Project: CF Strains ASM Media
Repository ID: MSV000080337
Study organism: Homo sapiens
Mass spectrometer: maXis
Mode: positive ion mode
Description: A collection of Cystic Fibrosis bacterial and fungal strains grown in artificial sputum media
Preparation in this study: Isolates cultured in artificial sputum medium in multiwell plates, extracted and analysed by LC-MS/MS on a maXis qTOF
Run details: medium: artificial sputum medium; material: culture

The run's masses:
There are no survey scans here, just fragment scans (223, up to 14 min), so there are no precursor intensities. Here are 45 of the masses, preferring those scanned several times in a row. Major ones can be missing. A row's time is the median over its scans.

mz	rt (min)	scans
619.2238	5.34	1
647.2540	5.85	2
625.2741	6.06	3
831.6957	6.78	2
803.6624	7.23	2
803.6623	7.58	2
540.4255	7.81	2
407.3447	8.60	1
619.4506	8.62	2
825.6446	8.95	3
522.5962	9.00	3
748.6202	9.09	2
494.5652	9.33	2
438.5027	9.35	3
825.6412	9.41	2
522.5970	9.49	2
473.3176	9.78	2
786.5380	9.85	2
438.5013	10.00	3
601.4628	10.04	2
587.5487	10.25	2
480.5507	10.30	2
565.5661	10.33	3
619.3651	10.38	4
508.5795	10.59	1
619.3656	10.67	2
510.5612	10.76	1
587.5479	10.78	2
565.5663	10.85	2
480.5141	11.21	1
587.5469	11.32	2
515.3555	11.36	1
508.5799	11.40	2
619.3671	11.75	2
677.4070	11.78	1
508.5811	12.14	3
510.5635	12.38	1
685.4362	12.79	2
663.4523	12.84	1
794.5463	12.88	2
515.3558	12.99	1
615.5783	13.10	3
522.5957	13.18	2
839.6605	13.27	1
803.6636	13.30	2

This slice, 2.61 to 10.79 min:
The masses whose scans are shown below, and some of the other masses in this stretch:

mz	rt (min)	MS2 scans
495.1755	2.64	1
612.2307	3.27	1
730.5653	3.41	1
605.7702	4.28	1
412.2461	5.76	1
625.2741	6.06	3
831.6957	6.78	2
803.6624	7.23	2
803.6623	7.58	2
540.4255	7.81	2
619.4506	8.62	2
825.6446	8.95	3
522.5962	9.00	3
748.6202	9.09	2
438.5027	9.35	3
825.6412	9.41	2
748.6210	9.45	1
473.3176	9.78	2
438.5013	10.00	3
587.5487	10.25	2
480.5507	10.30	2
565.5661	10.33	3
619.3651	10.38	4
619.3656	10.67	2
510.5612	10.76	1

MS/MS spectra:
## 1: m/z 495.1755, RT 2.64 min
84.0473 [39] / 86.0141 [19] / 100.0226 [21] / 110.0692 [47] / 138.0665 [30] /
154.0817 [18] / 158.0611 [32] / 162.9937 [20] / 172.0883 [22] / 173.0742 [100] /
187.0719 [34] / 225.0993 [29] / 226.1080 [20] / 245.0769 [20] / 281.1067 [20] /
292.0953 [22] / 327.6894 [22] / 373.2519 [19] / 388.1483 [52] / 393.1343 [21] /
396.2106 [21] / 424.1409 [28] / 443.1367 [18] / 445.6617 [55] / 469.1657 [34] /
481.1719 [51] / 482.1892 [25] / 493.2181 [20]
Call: Neutral losses: C8H13NO5 to 292.0953. Formula: undetermined. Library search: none.

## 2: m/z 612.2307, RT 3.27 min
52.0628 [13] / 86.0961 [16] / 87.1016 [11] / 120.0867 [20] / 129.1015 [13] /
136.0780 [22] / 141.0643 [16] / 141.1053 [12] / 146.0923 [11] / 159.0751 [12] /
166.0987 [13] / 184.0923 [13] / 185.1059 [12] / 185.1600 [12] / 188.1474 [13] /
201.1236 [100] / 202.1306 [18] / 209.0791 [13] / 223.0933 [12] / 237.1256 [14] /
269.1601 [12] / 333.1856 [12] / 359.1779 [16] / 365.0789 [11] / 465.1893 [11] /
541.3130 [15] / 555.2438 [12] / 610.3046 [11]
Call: By mass alone: 86.0961 C5H12N+. Commonly read as 86.0961 (leucine or isoleucine immonium), though other structures fit. Formula: undetermined. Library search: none.

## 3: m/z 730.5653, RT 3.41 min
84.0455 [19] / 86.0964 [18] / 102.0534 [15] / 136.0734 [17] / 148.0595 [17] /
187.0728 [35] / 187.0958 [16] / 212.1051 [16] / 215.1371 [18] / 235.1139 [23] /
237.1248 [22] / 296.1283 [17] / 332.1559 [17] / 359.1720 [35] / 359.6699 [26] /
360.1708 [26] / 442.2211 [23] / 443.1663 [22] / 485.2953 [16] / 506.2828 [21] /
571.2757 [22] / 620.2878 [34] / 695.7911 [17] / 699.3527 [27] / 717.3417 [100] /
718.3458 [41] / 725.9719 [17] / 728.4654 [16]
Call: By mass alone: 86.0964 C5H12N+, 84.0455 C4H6NO+. Commonly read as 86.0964 (leucine or isoleucine immonium), 84.0455 (glutamate or glutamine fragment), though other structures fit. Formula: undetermined. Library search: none.

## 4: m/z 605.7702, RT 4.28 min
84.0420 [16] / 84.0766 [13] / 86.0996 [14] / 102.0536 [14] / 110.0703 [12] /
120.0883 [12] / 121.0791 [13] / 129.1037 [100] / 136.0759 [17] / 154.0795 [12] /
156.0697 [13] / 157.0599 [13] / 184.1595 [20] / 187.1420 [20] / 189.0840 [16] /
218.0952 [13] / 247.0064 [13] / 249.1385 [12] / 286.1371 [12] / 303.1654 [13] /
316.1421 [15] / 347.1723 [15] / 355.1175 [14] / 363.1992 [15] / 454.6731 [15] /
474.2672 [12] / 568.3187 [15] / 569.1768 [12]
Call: By mass alone: 102.0536 C4H8NO2+. Formula: undetermined. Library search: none.

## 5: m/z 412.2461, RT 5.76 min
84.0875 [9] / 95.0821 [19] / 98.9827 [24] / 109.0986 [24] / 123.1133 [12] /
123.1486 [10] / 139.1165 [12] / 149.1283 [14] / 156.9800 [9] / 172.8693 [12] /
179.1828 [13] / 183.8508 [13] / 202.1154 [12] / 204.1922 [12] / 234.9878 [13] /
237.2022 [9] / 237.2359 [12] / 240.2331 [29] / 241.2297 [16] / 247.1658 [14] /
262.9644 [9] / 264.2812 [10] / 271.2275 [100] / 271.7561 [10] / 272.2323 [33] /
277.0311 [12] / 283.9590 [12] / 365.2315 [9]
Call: lysophosphatidylethanolamine; LPE 13:0; C18H38NO7P; [M+H]+.
Peak formulas, by exact mass:
  240.2331 = C15H30NO+
  271.2275 = C16H31O3+

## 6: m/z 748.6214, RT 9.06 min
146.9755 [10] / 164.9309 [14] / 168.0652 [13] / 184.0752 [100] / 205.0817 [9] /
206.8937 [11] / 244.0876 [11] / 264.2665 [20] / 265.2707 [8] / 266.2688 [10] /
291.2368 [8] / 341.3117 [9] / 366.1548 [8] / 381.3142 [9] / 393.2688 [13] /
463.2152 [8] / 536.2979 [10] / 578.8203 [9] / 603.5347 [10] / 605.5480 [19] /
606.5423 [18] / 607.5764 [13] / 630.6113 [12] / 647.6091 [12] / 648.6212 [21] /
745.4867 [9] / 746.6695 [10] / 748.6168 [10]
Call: ether phosphatidylcholine; PC O-34:0; C42H86NO7P; [M+H]+.
Peak formulas, by exact mass:
  168.0652 = C8H10NO3+
  184.0752 = C12H10NO+
  264.2665 = C18H34N+
  603.5347 = C39H71O4+
  605.5480 = C39H73O4+
  647.6091 = C39H84O4P+
  748.6168 = C42H87NO7P+ (precursor)

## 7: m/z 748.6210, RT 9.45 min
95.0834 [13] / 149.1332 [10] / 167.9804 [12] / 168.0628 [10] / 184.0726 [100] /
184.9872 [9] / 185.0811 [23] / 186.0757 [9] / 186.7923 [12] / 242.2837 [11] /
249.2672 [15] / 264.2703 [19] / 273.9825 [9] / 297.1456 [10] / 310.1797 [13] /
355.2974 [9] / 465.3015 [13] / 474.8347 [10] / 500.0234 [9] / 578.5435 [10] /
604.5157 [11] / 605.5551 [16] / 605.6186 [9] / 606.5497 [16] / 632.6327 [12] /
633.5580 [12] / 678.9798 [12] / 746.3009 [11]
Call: ether phosphatidylcholine; PC O-34:0; C42H86NO7P; [M+H]+.
Peak formulas, by exact mass:
  149.1332 = C11H17+
  184.0726 = C5H15NO4P+
  185.0811 = C9H13O4+
  242.2837 = C16H36N+
  264.2703 = C18H34N+
  297.1456 = C12H26O6P+
  355.2974 = C25H39O+
  465.3015 = C23H46O7P+
  605.5551 = C39H73O4+
  633.5580 = C37H78O5P+

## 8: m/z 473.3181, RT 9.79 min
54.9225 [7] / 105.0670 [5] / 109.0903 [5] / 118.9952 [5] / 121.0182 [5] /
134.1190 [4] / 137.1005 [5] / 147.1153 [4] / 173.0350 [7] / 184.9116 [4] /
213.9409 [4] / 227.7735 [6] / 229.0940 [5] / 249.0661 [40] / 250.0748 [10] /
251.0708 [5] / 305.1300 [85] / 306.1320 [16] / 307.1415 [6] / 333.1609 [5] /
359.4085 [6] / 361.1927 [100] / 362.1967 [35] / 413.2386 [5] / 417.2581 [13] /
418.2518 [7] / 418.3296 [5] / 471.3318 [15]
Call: Likely formula C29H45O3P ([M+H]+, ion C29H46O3P+). (p = 0.90). Class: Benzene and substituted derivatives.
Ranked candidates for C29H45O3P [M+H]+:
  CC(C)(C)c1ccc(OP(C)(=O)Oc2ccc(C(C)(C)C)cc2C(C)(C)C)c(C(C)(C)C)c1: 0.25
  bis(2,4-ditert-butylphenyl) methyl phosphite, COP(Oc1ccc(C(C)(C)C)cc1C(C)(C)C)Oc1ccc(C(C)(C)C)cc1C(C)(C)C: 0.14
  Cc1cc(C(C)(C)C)c(OP(O)Oc2ccc(C(C)(C)C)cc2C(C)(C)C)c(C(C)(C)C)c1: 0.11
  none of these: 0.50
Peak formulas, by exact mass:
  173.0350 = C7H10O3P+
  249.0661 = C13H14O3P+
  305.1300 = C17H22O3P+
  333.1609 = C19H26O3P+
  361.1927 = C21H30O3P+
  417.2581 = C25H38O3P+ (loss of C4H8)

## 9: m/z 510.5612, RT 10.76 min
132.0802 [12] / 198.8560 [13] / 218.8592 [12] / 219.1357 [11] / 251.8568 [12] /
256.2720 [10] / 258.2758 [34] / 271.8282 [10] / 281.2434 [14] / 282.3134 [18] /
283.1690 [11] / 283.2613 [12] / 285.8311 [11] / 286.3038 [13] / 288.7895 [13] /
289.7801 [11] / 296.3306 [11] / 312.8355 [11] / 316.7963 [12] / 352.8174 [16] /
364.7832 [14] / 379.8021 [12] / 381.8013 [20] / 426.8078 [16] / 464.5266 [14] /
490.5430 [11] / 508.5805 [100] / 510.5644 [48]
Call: Tentative composition C34H72NO+. A better scan would help confirm this. Much of the strong signal is not assigned to this ion.

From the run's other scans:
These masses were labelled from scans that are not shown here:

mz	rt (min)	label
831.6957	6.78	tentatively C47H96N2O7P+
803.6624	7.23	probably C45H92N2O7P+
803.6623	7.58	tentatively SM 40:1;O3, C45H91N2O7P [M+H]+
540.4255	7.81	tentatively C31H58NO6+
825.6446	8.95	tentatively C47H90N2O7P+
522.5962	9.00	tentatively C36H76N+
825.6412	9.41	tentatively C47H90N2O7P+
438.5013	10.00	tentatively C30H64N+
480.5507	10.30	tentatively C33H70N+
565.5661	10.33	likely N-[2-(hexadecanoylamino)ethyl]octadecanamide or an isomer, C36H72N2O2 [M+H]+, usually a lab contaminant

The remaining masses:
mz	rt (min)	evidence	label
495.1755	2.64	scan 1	unassigned
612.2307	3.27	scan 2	unassigned
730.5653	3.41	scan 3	unassigned
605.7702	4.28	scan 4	unassigned
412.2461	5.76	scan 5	LPE 13:0, C18H38NO7P [M+H]+
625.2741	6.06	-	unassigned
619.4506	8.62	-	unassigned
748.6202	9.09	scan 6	PC O-34:0, C42H86NO7P [M+H]+
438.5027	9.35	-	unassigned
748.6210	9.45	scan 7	PC O-34:0, C42H86NO7P [M+H]+
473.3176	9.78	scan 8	probably C29H45O3P [M+H]+
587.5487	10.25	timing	probably [M+Na]+ of the molecule that gives 565.5661 (likely N-[2-(hexadecanoylamino)ethyl]octadecanamide or an isomer), usually a lab contaminant
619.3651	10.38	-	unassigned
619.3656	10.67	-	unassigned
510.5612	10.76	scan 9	tentatively C34H72NO+ (the spectrum may be mixed)

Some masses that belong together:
- At 10.33 min, 2 masses probably come from one molecule, likely N-[2-(hexadecanoylamino)ethyl]octadecanamide or an isomer (C36H72N2O2), usually a lab contaminant: 565.5661 [M+H]+ and 587.5487 [M+Na]+.